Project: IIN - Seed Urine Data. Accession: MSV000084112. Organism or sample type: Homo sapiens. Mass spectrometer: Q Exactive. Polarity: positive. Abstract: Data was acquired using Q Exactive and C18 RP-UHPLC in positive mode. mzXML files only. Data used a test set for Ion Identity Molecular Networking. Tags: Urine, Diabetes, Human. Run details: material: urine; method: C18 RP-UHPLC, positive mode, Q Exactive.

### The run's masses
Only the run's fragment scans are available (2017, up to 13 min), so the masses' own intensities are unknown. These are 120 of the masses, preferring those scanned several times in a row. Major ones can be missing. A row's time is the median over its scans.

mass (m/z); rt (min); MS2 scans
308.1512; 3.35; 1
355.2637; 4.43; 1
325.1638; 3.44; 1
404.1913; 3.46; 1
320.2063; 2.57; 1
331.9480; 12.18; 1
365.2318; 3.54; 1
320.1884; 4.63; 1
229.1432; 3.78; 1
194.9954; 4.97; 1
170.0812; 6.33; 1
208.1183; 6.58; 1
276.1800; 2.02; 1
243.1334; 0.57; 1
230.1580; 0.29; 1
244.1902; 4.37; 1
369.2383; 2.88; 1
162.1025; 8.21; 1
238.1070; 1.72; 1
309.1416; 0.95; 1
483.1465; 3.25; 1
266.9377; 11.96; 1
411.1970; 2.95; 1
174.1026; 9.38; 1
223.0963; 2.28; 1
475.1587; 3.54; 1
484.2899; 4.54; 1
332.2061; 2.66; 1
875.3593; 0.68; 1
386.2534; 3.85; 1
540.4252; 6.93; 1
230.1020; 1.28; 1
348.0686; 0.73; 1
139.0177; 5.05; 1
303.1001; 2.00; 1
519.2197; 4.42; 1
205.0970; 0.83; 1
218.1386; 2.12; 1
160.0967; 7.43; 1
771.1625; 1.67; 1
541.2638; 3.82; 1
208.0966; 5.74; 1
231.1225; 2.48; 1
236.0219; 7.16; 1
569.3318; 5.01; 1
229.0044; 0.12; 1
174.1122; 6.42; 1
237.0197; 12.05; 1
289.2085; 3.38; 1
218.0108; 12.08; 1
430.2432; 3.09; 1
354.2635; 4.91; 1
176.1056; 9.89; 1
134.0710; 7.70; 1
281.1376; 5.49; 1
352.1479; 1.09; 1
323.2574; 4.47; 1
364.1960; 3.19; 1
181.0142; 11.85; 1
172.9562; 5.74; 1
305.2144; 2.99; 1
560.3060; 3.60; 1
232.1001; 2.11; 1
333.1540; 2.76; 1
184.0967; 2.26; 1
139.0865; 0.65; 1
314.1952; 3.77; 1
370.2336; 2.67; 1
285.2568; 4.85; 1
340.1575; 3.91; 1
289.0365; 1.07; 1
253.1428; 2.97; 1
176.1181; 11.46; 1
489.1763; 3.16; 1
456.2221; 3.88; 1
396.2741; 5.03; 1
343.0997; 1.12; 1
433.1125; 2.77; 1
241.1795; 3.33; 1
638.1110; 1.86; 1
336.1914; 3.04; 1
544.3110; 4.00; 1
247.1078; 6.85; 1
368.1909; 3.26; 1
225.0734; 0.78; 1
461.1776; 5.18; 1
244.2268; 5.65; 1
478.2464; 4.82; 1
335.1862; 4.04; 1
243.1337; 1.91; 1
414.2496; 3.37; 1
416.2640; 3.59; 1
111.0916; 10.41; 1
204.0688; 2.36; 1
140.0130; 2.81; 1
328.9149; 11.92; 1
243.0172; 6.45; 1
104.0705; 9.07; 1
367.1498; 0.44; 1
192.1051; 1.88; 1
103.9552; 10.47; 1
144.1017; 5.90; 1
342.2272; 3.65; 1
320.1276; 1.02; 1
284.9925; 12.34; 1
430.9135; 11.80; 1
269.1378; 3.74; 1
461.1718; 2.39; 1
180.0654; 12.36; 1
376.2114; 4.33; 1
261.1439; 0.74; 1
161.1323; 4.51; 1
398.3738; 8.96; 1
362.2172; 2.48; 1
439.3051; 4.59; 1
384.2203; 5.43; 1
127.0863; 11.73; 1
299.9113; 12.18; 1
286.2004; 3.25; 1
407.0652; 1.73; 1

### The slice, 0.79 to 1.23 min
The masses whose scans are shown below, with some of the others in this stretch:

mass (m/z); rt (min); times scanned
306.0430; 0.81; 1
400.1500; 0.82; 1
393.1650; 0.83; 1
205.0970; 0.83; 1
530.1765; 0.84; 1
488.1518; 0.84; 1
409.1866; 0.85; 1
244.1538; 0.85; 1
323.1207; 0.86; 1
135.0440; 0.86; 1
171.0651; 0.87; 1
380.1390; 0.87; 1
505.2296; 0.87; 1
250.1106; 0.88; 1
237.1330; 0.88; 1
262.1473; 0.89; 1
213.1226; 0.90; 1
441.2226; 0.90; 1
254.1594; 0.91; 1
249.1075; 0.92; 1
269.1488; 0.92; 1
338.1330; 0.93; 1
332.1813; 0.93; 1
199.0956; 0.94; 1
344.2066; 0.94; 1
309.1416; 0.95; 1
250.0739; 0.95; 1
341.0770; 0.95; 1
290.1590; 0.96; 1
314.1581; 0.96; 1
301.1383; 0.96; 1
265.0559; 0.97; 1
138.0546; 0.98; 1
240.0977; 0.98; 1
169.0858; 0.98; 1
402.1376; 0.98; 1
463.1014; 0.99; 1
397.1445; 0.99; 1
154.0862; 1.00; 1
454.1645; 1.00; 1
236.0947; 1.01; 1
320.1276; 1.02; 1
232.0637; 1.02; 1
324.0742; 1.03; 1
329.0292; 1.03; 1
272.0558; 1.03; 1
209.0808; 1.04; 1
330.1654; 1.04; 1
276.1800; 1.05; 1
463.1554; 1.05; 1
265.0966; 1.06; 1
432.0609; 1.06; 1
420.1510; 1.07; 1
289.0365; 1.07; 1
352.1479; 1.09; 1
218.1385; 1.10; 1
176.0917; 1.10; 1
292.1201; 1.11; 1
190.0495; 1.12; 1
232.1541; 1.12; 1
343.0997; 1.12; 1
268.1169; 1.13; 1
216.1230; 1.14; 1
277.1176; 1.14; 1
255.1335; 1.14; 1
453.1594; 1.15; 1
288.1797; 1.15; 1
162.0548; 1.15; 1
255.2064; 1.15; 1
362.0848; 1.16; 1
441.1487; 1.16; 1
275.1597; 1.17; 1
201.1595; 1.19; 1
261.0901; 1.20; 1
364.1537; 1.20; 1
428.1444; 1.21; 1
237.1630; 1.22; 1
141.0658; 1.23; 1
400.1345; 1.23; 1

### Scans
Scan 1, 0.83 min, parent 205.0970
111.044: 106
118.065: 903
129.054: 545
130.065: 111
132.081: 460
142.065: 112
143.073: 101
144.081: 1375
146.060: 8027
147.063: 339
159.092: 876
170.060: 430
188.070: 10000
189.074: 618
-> C11H12N2O2, seen as [M+H]+. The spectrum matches Tryptophan, NC(Cc1c[nH]c2ccccc12)C(=O)O (MSI level 2). Alternative with the same formula: O=C(O)CNCc1c[nH]c2ccccc12.
Peaks:
118.065 C8H8N+ (loss of C3H5NO2)
130.065 C9H8N+ (loss of C2H5NO2)
132.081 C9H10N+ (loss of C2H3NO2)
142.065 C10H8N+ (loss of CH5NO2)
144.081 C10H10N+ (loss of CH3NO2)
146.060 C9H8NO+ (loss of C2H5NO)
159.092 C10H11N2+ (loss of CH2O2)
170.060 C11H8NO+ (loss of H2O + NH3)
188.070 C11H10NO2+ (loss of NH3)

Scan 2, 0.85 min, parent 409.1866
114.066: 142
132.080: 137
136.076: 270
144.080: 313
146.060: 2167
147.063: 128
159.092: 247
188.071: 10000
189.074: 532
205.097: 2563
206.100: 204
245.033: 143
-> Comes out with scan 1, and together they fit one molecule, C11H12N2O2, as [M+H]+ there and [2M+H]+ here. That would make the ion C22H25N4O4+.
Peaks:
146.060 C9H8NO+
188.071 C11H10NO2+
205.097 C11H13N2O2+

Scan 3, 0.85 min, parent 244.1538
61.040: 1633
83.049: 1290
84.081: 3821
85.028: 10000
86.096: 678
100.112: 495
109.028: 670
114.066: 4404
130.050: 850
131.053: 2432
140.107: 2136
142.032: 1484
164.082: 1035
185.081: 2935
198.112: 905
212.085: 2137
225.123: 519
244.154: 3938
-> Lipid: CAR 5:1 (C12H21NO4, [M+H]+). Double-bond position and branching are not determined.
Peaks:
83.049 C5H7O+
84.081 C5H10N+
85.028 C4H5O2+
86.096 C5H12N+
100.112 C6H14N+
109.028 C6H5O2+
130.050 C5H8NO3+
140.107 C8H14NO+
185.081 C9H13O4+ (loss of C3H9N)
198.112 C10H16NO3+ (loss of C2H6O)
244.154 C12H22NO4+ (precursor)

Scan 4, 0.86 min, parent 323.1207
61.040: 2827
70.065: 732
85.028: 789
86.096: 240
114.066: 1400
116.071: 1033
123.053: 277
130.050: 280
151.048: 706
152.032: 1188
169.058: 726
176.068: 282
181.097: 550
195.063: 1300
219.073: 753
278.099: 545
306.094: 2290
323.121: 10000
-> Likely formula C13H20N2O6 ([M+Na]+, ion C13H20N2NaO6+). (p = 0.91).
Peaks:
70.065 C4H8N+
85.028 C4H5O2+
86.096 C5H12N+
116.071 C5H10NO2+
123.053 C4H8N2NaO+
130.050 C5H8NO3+
151.048 C5H8N2NaO2+
152.032 C5H7NNaO3+
169.058 C5H10N2NaO3+
176.068 C8H11NNaO2+
181.097 C9H13N2O2+
195.063 C8H12NaO4+
278.099 C12H17NNaO5+ (loss of CH3NO)
306.094 C13H17NNaO6+ (loss of NH3)
323.121 C13H20N2NaO6+ (precursor)

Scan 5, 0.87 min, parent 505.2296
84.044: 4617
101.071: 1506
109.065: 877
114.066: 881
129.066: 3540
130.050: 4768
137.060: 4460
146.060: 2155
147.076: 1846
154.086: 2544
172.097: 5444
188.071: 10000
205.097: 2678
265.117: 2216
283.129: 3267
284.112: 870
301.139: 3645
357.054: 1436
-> Likely formula C24H32N4O8 ([M+H]+, ion C24H33N4O8+). (p = 0.95).
Peaks:
84.044 C4H6NO+
101.071 C4H9N2O+
109.065 C7H9O+
114.066 C4H8N3O+
129.066 C5H9N2O2+
130.050 C5H8NO3+
137.060 C8H9O2+
146.060 C9H8NO+
147.076 C5H11N2O3+
154.086 C8H12NO2+
172.097 C8H14NO3+
188.071 C11H10NO2+
205.097 C11H13N2O2+
265.117 C13H17N2O4+
283.129 C13H19N2O5+
301.139 C13H21N2O6+

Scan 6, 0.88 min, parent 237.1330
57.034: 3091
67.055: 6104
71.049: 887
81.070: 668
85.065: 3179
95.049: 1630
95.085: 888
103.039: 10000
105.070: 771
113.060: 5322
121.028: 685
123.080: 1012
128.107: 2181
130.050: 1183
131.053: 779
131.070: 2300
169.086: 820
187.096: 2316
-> Likely formula C10H20O6 ([M+H]+, ion C10H21O6+). (p = 0.92).
Peaks:
57.034 C3H5O+
67.055 C5H7+
71.049 C4H7O+
81.070 C6H9+
85.065 C5H9O+
95.049 C6H7O+
95.085 C7H11+
103.039 C4H7O3+
105.070 C8H9+
113.060 C6H9O2+
121.028 C7H5O2+
123.080 C8H11O+
131.070 C6H11O3+
169.086 C9H13O3+
187.096 C9H15O4+

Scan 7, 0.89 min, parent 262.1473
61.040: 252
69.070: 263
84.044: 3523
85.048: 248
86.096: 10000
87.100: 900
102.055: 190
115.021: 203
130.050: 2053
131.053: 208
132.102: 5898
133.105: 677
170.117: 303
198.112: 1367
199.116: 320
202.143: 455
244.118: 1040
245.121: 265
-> Likely formula C11H20N2O5 ([M+H]+, ion C11H21N2O5+). The selected precursor is its M+1 isotope peak. (p = 0.76)

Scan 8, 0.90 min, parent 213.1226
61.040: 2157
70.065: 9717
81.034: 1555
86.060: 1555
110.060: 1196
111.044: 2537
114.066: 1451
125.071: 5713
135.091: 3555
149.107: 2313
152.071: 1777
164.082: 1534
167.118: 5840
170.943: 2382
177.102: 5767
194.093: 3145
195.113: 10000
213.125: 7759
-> Likely formula C10H16N2O3 ([M+H]+, ion C10H17N2O3+). (p = 0.82).
Peaks:
70.065 C4H8N+
81.034 C5H5O+
86.060 C4H8NO+
110.060 C6H8NO+
111.044 C6H7O2+
125.071 C6H9N2O+ (loss of C4H8O2)
135.091 C8H11N2+ (loss of C2H6O3)
149.107 C9H13N2+ (loss of CH2O2 + H2O)
152.071 C8H10NO2+ (loss of C2H7NO)
167.118 C9H15N2O+ (loss of CH2O2)
177.102 C10H13N2O+ (loss of 2 H2O)
195.113 C10H15N2O2+ (loss of H2O)
213.125 C10H17N2O3+ (precursor)

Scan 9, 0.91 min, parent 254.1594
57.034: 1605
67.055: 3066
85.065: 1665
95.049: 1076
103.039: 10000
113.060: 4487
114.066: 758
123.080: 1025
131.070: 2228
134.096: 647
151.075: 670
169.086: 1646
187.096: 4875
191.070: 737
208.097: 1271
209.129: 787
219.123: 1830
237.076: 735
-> Appears at about the same time as scan 6, and together they fit one molecule, C10H20O6, as [M+H]+ there and [M+NH4]+ here. That would make the ion C10H24NO6+.
Peaks:
57.034 C3H5O+
67.055 C5H7+
85.065 C5H9O+
95.049 C6H7O+
103.039 C4H7O3+
113.060 C6H9O2+
123.080 C8H11O+
131.070 C6H11O3+
151.075 C9H11O2+
169.086 C9H13O3+
187.096 C9H15O4+
219.123 C10H19O5+ (loss of H2O + NH3)

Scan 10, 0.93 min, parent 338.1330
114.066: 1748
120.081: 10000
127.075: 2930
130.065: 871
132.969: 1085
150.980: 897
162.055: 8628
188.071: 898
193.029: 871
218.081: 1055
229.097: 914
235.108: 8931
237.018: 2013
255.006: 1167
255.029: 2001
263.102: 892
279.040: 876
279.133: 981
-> Likely formula C15H19N3O6 ([M+H]+, ion C15H20N3O6+). (p = 0.98).
Chance of each structure for C15H19N3O6 [M+H]+:
Asp-Phe-Gly, NC(CC(=O)O)C(=O)NC(Cc1ccccc1)C(=O)NCC(=O)O: 0.09
NC(CC(=O)NC(Cc1ccccc1)C(=O)NCC(=O)O)C(=O)O (in silico): 0.04
something else: 0.87
Peaks:
114.066 C4H8N3O+
120.081 C8H10N+
127.075 C7H11O2+
130.065 C9H8N+
162.055 C9H8NO2+
188.071 C11H10NO2+
218.081 C12H12NO3+
229.097 C13H13N2O2+
235.108 C12H15N2O3+
263.102 C13H15N2O4+ (loss of C2H5NO2)
279.133 C14H19N2O4+ (loss of CHNO2)

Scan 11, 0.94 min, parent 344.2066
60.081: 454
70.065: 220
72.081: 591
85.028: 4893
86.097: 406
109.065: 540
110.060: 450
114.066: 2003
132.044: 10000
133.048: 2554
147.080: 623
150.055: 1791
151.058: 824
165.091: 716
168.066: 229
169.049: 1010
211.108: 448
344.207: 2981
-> [M+H]+ of CAR 10:2;O2, C17H29NO6 (rule-based lipid annotation). Only the carbons, unsaturation and extra oxygens of the chain are known.
Peaks:
60.081 C3H10N+
72.081 C4H10N+
85.028 C4H5O2+
86.097 C5H12N+
109.065 C7H9O+
110.060 C6H8NO+
132.044 C8H6NO+
147.080 C10H11O+
150.055 C8H8NO2+
165.091 C10H13O2+
169.049 C8H9O4+
344.207 C17H30NO6+ (precursor)

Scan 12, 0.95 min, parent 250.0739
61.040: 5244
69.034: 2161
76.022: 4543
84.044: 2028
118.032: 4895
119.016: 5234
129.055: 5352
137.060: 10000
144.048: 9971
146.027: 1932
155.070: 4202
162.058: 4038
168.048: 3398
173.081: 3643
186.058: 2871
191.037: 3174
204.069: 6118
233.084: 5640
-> Likely formula C9H15NO5S ([M+H]+, ion C9H16NO5S+). (p = 0.99). Likely class: Carboxylic acids and derivatives.
Chance of each structure for C9H15NO5S [M+H]+:
CC(=O)NC(CSCC(C)C(=O)O)C(=O)O: 0.16
3-[(2R)-2-acetamido-2-carboxyethyl]sulfanylbutanoic acid, CC(=O)NC(CSC(C)CC(=O)O)C(=O)O: 0.10
something else: 0.74
Peaks:
69.034 C4H5O+
76.022 C2H6NS+
84.044 C4H6NO+
118.032 C4H8NOS+
119.016 C4H7O2S+
129.055 C6H9O3+
137.060 C8H9O2+
144.048 C6H10NOS+
146.027 C5H8NO2S+
155.070 C8H11O3+ (loss of CH5NO2S)
162.058 C6H12NO2S+ (loss of C3H4O3)
168.048 C8H10NOS+
173.081 C8H13O4+ (loss of CH3NOS)
186.058 C8H12NO2S+ (loss of CH2O2 + H2O)
191.037 C7H11O4S+ (loss of C2H5NO)
204.069 C8H14NO3S+ (loss of CH2O2)

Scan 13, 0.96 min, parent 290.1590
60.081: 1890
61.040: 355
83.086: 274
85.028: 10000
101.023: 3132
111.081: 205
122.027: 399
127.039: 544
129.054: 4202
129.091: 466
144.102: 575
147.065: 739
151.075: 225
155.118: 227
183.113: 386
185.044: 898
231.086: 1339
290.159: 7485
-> acylcarnitine; CAR 6:1;O2; C13H23NO6; [M+H]+. Only the carbons, unsaturation and extra oxygens of the chain are known.
Peaks:
60.081 C3H10N+
85.028 C4H5O2+
101.023 C4H5O3+
127.039 C6H7O3+
129.054 C6H9O3+
129.091 C7H13O2+
144.102 C7H14NO2+
147.065 C6H11O4+
231.086 C10H15O6+ (loss of C3H9N)
290.159 C13H24NO6+ (precursor)

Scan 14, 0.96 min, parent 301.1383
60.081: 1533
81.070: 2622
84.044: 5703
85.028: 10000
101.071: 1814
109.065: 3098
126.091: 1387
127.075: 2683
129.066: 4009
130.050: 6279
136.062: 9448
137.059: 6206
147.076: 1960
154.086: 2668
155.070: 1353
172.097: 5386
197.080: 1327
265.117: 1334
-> Likely formula C13H20N2O6 ([M+H]+, ion C13H21N2O6+). (p = 0.93). Likely class: Carboxylic acids and derivatives.
Peaks:
60.081 C3H10N+
81.070 C6H9+
84.044 C4H6NO+
85.028 C4H5O2+
101.071 C4H9N2O+
109.065 C7H9O+
126.091 C7H12NO+
127.075 C7H11O2+
129.066 C5H9N2O2+
130.050 C5H8NO3+
147.076 C5H11N2O3+
154.086 C8H12NO2+
155.070 C8H11O3+
172.097 C8H14NO3+
197.080 C10H13O4+
265.117 C13H17N2O4+ (loss of 2 H2O)

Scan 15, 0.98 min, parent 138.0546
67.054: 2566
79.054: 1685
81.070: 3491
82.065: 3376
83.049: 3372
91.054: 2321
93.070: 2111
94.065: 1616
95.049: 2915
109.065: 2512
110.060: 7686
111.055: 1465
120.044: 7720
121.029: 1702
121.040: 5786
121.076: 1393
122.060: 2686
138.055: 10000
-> Ion formula C7H8NO2+; adduct and structure open. (p = 0.98).
Peaks:
67.054 C5H7+ (loss of C2HNO2)
79.054 C6H7+ (loss of CHNO2)
82.065 C5H8N+ (loss of C2O2)
83.049 C5H7O+ (loss of C2HNO)
94.065 C6H8N+ (loss of CO2)
95.049 C6H7O+ (loss of HNCO)
110.060 C6H8NO+ (loss of CO)
120.044 C7H6NO+ (loss of H2O)
121.029 C7H5O2+ (loss of NH3)
138.055 C7H8NO2+ (precursor)

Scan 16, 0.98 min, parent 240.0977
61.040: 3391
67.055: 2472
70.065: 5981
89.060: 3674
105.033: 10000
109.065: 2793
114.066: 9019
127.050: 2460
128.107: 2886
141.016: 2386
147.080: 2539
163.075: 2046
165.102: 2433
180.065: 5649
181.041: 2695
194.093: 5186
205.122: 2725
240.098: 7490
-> Ion formula C10H14N3O4+; adduct and structure open. (p = 0.99).
Peaks:
67.055 C5H7+
70.065 C4H8N+
89.060 C4H9O2+
105.033 C7H5O+
109.065 C7H9O+
114.066 C4H8N3O+
127.050 C5H7N2O2+
128.107 C7H14NO+
141.016 C4H3N3O3+•
165.102 C9H13N2O+ (loss of CHNO3)
180.065 C9H10NO3+ (loss of CH4N2O)
240.098 C10H14N3O4+ (precursor)

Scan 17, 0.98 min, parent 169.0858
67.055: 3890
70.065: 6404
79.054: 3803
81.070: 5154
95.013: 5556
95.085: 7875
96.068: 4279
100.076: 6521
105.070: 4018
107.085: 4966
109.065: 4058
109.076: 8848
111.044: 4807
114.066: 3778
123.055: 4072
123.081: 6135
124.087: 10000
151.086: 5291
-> Precursor loses CH2O2 to 123.081, C2H4O2 to 109.065, CH2O2 + H2O to 105.070, C2H2O3 to 95.085. Fragments with one fitting formula: 124.087 C6H10N3+, 123.081 C8H11O+, 123.055 C6H7N2O+, 114.066 C4H8N3O+, 111.044 C6H7O2+, 109.076 C6H9N2+, 109.065 C7H9O+, 107.085 C8H11+, 105.070 C8H9+, 100.076 C5H10NO+, 95.085 C7H11+, 95.013 C5H3O2+, 81.070 C6H9+, 79.054 C6H7+, 67.055 C5H7+.

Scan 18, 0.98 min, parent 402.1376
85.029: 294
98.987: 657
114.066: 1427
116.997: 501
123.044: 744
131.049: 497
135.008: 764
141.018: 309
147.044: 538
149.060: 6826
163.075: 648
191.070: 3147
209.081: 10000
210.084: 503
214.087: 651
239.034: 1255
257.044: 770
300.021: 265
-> Likely formula C17H20O10 ([M+NH4]+, ion C17H24NO10+). (p = 0.96).
Chance of each structure for C17H20O10 [M+NH4]+:
O=C1CCC(Cc2ccc(O)c(OC3OC(C(=O)O)C(O)C(O)C3O)c2)O1: 0.18
O=C1CCC(Cc2ccc(OC3OC(C(=O)O)C(O)C(O)C3O)c(O)c2)O1: 0.10
something else: 0.72
Peaks:
123.044 C7H7O2+
131.049 C9H7O+
147.044 C9H7O2+
149.060 C9H9O2+
163.075 C10H11O2+
191.070 C11H11O3+
209.081 C11H13O4+
257.044 C14H9O5+

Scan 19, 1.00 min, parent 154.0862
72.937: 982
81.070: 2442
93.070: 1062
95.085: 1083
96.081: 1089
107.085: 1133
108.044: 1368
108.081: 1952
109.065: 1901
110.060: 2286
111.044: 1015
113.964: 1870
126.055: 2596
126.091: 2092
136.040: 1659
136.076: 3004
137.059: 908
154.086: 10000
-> Best ion formula, uncertain: C8H12NO2+. Possibly formed in the source. (p = 0.87).
Peaks:
81.070 C6H9+ (loss of C2H3NO2)
93.070 C7H9+ (loss of CH3NO2)
95.085 C7H11+ (loss of CHNO2)
96.081 C6H10N+ (loss of C2H2O2)
108.044 C6H6NO+ (loss of C2H6O)
108.081 C7H10N+ (loss of CH2O2)
109.065 C7H9O+ (loss of CH3NO)
110.060 C6H8NO+ (loss of C2H4O)
111.044 C6H7O2+ (loss of C2H5N)
126.055 C6H8NO2+ (loss of C2H4)
126.091 C7H12NO+ (loss of CO)
136.076 C8H10NO+ (loss of H2O)
137.059 C8H9O2+ (loss of NH3)
154.086 C8H12NO2+ (precursor)

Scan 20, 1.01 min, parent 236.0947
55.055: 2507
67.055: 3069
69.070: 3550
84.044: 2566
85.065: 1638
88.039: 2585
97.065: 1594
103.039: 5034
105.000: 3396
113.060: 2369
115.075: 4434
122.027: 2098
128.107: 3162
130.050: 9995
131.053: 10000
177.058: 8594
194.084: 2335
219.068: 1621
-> Likely formula C9H17NO4S ([M+H]+, ion C9H18NO4S+). (p = 0.95).
Chance of each structure for C9H17NO4S [M+H]+:
2-acetamido-3-(4-hydroxybutan-2-ylsulfanyl)propanoic acid, CC(=O)NC(CSC(C)CCO)C(=O)O: 0.12
CC(=O)NC(CSCC(C)CO)C(=O)O: 0.05
something else: 0.83
Peaks:
55.055 C4H7+
67.055 C5H7+
69.070 C5H9+
84.044 C4H6NO+
85.065 C5H9O+
88.039 C3H6NO2+
97.065 C6H9O+
103.039 C4H7O3+
105.000 C3H5O2S+
113.060 C6H9O2+
115.075 C6H11O2+
122.027 C3H8NO2S+
128.107 C7H14NO+
130.050 C5H8NO3+
131.053 C6H11OS+
177.058 C7H13O3S+ (loss of C2H5NO)
194.084 C7H16NO3S+ (loss of C2H2O)
219.068 C9H15O4S+ (loss of NH3)

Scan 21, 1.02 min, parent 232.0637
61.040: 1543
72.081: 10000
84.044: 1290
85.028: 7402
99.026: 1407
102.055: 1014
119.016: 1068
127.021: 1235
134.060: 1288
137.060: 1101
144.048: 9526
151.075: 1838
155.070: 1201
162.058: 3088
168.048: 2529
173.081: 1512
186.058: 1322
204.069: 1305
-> Comes out with scan 12, and the two masses fit one molecule, C9H15NO5S, as [M+H]+ there and [M+H-H2O]+ here. So this ion is probably C9H14NO4S+.
Chance of each structure for C9H15NO5S [M+H-H2O]+:
CC(=O)NC(CSCC(C)C(=O)O)C(=O)O: 0.07
CC(=O)NC(CSCCCC(=O)O)C(=O)O (in silico): 0.03
something else: 0.90
Peaks:
72.081 C4H10N+
84.044 C4H6NO+
85.028 C4H5O2+
99.026 C5H7S+
102.055 C4H8NO2+
119.016 C4H7O2S+
127.021 C6H7OS+
134.060 C8H8NO+
137.060 C8H9O2+ (loss of CH5NO2S)
144.048 C6H10NOS+ (loss of C3H4O3)
151.075 C9H11O2+ (loss of H3NO2S)
155.070 C8H11O3+ (loss of CH3NOS)
162.058 C6H12NO2S+ (loss of C3H2O2)
168.048 C8H10NOS+ (loss of CH2O2 + H2O)
173.081 C8H13O4+ (loss of CHNS)
186.058 C8H12NO2S+ (loss of CH2O2)
204.069 C8H14NO3S+ (loss of CO)

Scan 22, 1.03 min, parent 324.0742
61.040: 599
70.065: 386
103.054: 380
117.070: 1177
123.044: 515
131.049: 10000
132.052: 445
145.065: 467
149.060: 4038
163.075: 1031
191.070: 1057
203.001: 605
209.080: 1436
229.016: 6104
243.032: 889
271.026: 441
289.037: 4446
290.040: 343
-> Likely formula C11H14O8S ([M+NH4]+, ion C11H18NO8S+). (p = 0.93).
Chance of each structure for C11H14O8S [M+NH4]+:
4-hydroxy-5-(4-hydroxy-3-sulfooxyphenyl)pentanoic acid, O=C(O)CCC(O)Cc1ccc(O)c(OS(=O)(=O)O)c1: 0.25
4-Hydroxy-5-(3',4'-dihydroxyphenyl)-valeric acid 4'-sulfate, O=C(O)CCC(O)Cc1ccc(OS(=O)(=O)O)c(O)c1: 0.07
4-hydroxy-5-(dihydroxyphenyl)-valeric acid-O-sulphate, O=C(CCC(O)Cc1ccc(O)c(O)c1)OS(=O)(=O)O: 0.03
something else: 0.65
Peaks:
117.070 C9H9+
123.044 C7H7O2+
131.049 C9H7O+
145.065 C10H9O+
149.060 C9H9O2+
163.075 C10H11O2+
203.001 C7H7O5S+
229.016 C9H9O5S+
243.032 C10H11O5S+
271.026 C11H11O6S+ (loss of 2 H2O + NH3)
289.037 C11H13O7S+ (loss of H2O + NH3)

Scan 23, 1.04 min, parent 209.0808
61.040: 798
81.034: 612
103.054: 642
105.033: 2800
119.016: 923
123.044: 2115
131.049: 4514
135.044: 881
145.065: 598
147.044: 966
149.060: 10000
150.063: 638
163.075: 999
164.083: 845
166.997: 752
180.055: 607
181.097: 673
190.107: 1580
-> Ion formula C11H13O4+; adduct and structure open. (p = 1.00).
Peaks:
81.034 C5H5O+
103.054 C8H7+
105.033 C7H5O+
123.044 C7H7O2+ (loss of C4H6O2)
131.049 C9H7O+ (loss of C2H6O3)
135.044 C8H7O2+ (loss of C3H6O2)
145.065 C10H9O+ (loss of CH2O2 + H2O)
147.044 C9H7O2+ (loss of C2H6O2)
149.060 C9H9O2+ (loss of C2H4O2)
163.075 C10H11O2+ (loss of CH2O2)

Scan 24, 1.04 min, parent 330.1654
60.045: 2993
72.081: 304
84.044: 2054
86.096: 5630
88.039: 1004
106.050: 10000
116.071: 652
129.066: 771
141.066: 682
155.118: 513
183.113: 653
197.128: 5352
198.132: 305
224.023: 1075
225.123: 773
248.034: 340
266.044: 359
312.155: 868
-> Ion formula C14H24N3O6+; adduct and structure open. (p = 0.97).
Peaks:
60.045 C2H6NO+
84.044 C4H6NO+
86.096 C5H12N+
88.039 C3H6NO2+
106.050 C3H8NO3+
116.071 C5H10NO2+
129.066 C5H9N2O2+
141.066 C6H9N2O2+
155.118 C8H15N2O+
183.113 C9H15N2O2+
197.128 C10H17N2O2+
225.123 C11H17N2O3+
312.155 C14H22N3O5+ (loss of H2O)

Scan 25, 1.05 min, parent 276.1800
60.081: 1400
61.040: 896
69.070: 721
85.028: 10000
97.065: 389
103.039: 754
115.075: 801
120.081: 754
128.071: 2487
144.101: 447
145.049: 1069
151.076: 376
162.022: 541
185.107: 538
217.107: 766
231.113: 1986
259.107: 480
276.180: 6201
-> [M+H]+ of CAR 6:0;O, C13H25NO5 (rule-based lipid annotation). Only the carbons, unsaturation and extra oxygens of the chain are known.
Peaks:
60.081 C3H10N+
69.070 C5H9+
85.028 C4H5O2+
103.039 C4H7O3+
115.075 C6H11O2+
120.081 C8H10N+
128.071 C6H10NO2+
144.101 C7H14NO2+
145.049 C6H9O4+
217.107 C10H17O5+ (loss of C3H9N)
276.180 C13H26NO5+ (precursor)

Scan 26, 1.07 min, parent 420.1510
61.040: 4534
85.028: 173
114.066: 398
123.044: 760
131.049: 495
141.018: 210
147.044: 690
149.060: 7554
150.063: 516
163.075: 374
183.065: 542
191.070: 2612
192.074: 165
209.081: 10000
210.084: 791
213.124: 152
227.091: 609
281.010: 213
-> Likely formula C17H22O11 ([M+NH4]+, ion C17H26NO11+). (p = 0.95).
Chance of each structure for C17H22O11 [M+NH4]+:
O=C(CCC(O)Cc1ccc(O)c(O)c1)OC1OC(C(=O)O)C(O)C(O)C1O: 0.18
O=C(CCC(O)Cc1cc(O)cc(O)c1)OC1OC(C(=O)O)C(O)C(O)C1O: 0.04
something else: 0.78
Peaks:
123.044 C7H7O2+
131.049 C9H7O+
147.044 C9H7O2+
149.060 C9H9O2+
183.065 C9H11O4+
191.070 C11H11O3+
209.081 C11H13O4+
227.091 C11H15O5+

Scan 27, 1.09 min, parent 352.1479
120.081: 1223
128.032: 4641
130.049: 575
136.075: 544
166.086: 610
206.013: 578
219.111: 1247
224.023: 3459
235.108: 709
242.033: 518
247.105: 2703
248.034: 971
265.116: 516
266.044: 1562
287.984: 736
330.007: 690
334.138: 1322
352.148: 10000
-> Likely formula C14H23N3O6 ([M+Na]+, ion C14H23N3NaO6+). (p = 0.92).
Peaks:
120.081 C8H10N+
128.032 C3H7NNaO3+
130.049 C5H8NO3+
136.075 C8H10NO+
166.086 C9H12NO2+
219.111 C10H16N2NaO2+
235.108 C12H15N2O3+
247.105 C11H16N2NaO3+
265.116 C11H18N2NaO4+ (loss of C3H5NO2)
334.138 C14H21N3NaO5+ (loss of H2O)
352.148 C14H23N3NaO6+ (precursor)

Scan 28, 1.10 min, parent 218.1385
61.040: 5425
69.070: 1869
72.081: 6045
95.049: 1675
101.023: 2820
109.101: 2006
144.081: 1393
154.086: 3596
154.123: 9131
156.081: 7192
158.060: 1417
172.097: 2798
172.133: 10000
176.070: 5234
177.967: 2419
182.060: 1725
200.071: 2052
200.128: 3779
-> Ion formula C10H20NO4+; adduct and structure open. (p = 1.00). Likely class: Carboxylic acids and derivatives.
Peaks:
69.070 C5H9+
72.081 C4H10N+
95.049 C6H7O+
101.023 C4H5O3+
109.101 C8H13+
154.086 C8H12NO2+
154.123 C9H16NO+ (loss of CH2O2 + H2O)
172.097 C8H14NO3+ (loss of C2H6O)
172.133 C9H18NO2+ (loss of CH2O2)
200.128 C10H18NO3+ (loss of H2O)

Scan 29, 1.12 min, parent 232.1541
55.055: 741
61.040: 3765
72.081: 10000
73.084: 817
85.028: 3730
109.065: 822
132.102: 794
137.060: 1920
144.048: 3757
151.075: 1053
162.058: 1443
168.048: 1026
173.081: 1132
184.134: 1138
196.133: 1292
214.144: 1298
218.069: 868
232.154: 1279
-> Ion formula C11H22NO4+; adduct and structure open. (p = 0.90).
Peaks:
55.055 C4H7+
72.081 C4H10N+
85.028 C4H5O2+
109.065 C7H9O+
132.102 C6H14NO2+
137.060 C8H9O2+
151.075 C9H11O2+
173.081 C8H13O4+ (loss of C3H9N)
184.134 C10H18NO2+ (loss of CH4O2)
196.133 C11H18NO2+ (loss of 2 H2O)
214.144 C11H20NO3+ (loss of H2O)
232.154 C11H22NO4+ (precursor)

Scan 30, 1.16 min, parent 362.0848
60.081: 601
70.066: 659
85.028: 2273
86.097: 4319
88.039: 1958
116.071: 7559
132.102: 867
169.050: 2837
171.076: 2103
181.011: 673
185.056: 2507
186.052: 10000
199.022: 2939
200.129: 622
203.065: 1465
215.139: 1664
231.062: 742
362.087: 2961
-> Likely formula C15H17NO8 ([M+Na]+, ion C15H17NNaO8+). This ion alone may not settle the call. (p = 0.90).
Peaks:
60.081 C3H10N+
70.066 C4H8N+
85.028 C4H5O2+
86.097 C5H12N+
88.039 C3H6NO2+
116.071 C5H10NO2+
169.050 C8H9O4+
181.011 C6H6NaO5+
186.052 C9H9NNaO2+
199.022 C6H8NaO6+
231.062 C11H12NaO4+
362.087 C15H17NNaO8+ (precursor)

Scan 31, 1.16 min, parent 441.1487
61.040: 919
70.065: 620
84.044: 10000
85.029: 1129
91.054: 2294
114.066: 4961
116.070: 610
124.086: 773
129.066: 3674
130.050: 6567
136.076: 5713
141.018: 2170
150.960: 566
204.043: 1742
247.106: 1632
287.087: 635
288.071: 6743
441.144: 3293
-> Likely formula C19H24N2O10 ([M+H]+, ion C19H25N2O10+). (p = 0.98). Likely class: Carboxylic acids and derivatives.
Chance of each structure for C19H24N2O10 [M+H]+:
NC(=O)CCC(NC(=O)Cc1ccccc1)C(=O)OC1OC(C(=O)O)C(O)C(O)C1O (in silico): 0.10
something else: 0.90
Peaks:
70.065 C4H8N+
84.044 C4H6NO+
85.029 C4H5O2+
91.054 C7H7+
129.066 C5H9N2O2+
130.050 C5H8NO3+
136.076 C8H10NO+
141.018 C6H5O4+
287.087 C11H15N2O7+
288.071 C11H14NO8+

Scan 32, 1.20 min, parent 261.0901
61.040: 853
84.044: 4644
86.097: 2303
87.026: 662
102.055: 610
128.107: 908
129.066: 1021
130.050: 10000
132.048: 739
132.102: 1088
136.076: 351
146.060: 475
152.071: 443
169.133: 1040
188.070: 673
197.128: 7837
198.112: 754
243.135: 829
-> Likely formula C10H16N2O4S ([M+H]+, ion C10H17N2O4S+). (p = 0.84). Likely class: Carboxylic acids and derivatives.
Peaks:
84.044 C4H6NO+
86.097 C5H12N+
87.026 C4H7S+
102.055 C4H8NO2+
128.107 C7H14NO+
129.066 C5H9N2O2+
130.050 C5H8NO3+
132.048 C5H10NOS+
132.102 C6H14NO2+
146.060 C9H8NO+
152.071 C8H10NO2+
169.133 C9H17N2O+ (loss of CO3S)
197.128 C10H17N2O2+ (loss of O2S)
198.112 C10H16NO3+ (loss of HNOS)

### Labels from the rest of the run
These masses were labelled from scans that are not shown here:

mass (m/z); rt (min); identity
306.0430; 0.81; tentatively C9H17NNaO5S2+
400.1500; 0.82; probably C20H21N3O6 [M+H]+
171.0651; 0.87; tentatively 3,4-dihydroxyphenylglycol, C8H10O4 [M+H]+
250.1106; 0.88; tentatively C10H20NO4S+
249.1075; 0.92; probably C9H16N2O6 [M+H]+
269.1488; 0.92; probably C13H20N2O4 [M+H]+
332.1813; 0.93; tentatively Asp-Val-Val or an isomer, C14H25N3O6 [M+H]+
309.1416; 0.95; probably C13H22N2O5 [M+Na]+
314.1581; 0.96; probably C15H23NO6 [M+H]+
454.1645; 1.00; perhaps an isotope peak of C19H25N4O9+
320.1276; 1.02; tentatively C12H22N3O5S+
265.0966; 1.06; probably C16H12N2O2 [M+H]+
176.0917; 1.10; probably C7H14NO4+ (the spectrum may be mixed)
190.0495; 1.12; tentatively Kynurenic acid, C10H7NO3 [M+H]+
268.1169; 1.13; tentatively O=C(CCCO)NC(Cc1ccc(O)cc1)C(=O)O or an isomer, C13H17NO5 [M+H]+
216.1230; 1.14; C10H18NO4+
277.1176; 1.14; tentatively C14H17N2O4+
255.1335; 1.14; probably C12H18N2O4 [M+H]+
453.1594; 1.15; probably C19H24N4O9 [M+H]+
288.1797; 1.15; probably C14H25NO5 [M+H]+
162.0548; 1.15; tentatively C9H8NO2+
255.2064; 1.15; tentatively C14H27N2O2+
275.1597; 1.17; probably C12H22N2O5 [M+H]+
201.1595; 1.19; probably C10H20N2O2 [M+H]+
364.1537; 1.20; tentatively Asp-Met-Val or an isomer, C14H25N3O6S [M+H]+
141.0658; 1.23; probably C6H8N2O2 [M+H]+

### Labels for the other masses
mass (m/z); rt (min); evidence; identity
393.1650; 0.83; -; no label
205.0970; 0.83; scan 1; putatively Tryptophan or an isomer, C11H12N2O2 [M+H]+
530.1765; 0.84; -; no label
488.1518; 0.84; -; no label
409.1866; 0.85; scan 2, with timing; probably [2M+H]+ of the molecule that gives 205.0970 (putatively Tryptophan or an isomer)
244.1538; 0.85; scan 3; CAR 5:1, C12H21NO4 [M+H]+
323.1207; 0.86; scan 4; probably C13H20N2O6 [M+Na]+
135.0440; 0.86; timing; probably [M+H-2H2O]+ of the molecule that gives 171.0651 (tentatively 3,4-dihydroxyphenylglycol)
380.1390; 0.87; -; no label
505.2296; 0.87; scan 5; probably C24H32N4O8 [M+H]+
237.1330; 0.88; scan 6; probably C10H20O6 [M+H]+
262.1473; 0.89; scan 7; perhaps an isotope peak of C11H21N2O5+
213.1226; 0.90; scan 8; probably C10H16N2O3 [M+H]+
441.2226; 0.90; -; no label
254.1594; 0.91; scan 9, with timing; probably [M+NH4]+ of the molecule that gives 237.1330 (C10H20O6)
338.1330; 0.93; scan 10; probably C15H19N3O6 [M+H]+
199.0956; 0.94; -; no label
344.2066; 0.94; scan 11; CAR 10:2;O2, C17H29NO6 [M+H]+
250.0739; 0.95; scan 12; probably C9H15NO5S [M+H]+
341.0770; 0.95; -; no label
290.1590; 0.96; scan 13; CAR 6:1;O2, C13H23NO6 [M+H]+
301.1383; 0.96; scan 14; probably C13H20N2O6 [M+H]+
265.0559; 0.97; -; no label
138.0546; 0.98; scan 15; C7H8NO2+
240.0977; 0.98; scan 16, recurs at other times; C10H14N3O4+ (perhaps background, or a peak's tail)
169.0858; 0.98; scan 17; no label
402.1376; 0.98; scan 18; probably C17H20O10 [M+NH4]+
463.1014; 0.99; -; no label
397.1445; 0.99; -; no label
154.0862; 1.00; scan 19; tentatively C8H12NO2+
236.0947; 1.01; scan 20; probably C9H17NO4S [M+H]+
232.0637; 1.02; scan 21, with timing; probably [M+H-H2O]+ of the molecule that gives 250.0739 (C9H15NO5S)
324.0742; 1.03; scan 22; probably C11H14O8S [M+NH4]+
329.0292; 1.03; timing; probably [M+Na]+ of the molecule that gives 324.0742 (C11H14O8S)
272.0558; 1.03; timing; probably [M+Na]+ of the molecule that gives 250.0739 (C9H15NO5S)
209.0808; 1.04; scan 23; C11H13O4+
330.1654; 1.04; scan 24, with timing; probably [M+H]+ of the molecule that gives 352.1479 (C14H23N3O6)
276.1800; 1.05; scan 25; CAR 6:0;O, C13H25NO5 [M+H]+
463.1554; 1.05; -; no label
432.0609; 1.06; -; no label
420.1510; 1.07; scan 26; probably C17H22O11 [M+NH4]+
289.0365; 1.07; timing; probably [M+H-H2O]+ of the molecule that gives 324.0742 (C11H14O8S)
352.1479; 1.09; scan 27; probably C14H23N3O6 [M+Na]+
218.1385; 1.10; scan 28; C10H20NO4+
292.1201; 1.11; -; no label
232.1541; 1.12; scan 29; C11H22NO4+
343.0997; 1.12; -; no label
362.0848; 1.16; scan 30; probably C15H17NO8 [M+Na]+
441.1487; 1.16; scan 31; probably C19H24N2O10 [M+H]+
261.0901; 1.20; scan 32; probably C10H16N2O4S [M+H]+
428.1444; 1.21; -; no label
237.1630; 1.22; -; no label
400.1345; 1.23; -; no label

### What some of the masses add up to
- At 0.83 min, 2 masses probably come from one molecule, putatively Tryptophan or an isomer (C11H12N2O2): 205.0970 [M+H]+ and 409.1866 [2M+H]+.
- At 0.87 min, 2 masses probably come from one molecule, tentatively 3,4-dihydroxyphenylglycol (C8H10O4): 171.0651 [M+H]+ and 135.0440 [M+H-2H2O]+.
- At 0.88 min, 2 masses probably come from one molecule, C10H20O6: 237.1330 [M+H]+ and 254.1594 [M+NH4]+.
- At 0.95 min, 3 masses probably come from one molecule, C9H15NO5S: 250.0739 [M+H]+, 272.0558 [M+Na]+ and 232.0637 [M+H-H2O]+.
- At 1.03 min, 3 masses probably come from one molecule, C11H14O8S: 324.0742 [M+NH4]+, 329.0292 [M+Na]+ and 289.0365 [M+H-H2O]+.
- At 1.09 min, 2 masses probably come from one molecule, C14H23N3O6: 352.1479 [M+Na]+ and 330.1654 [M+H]+.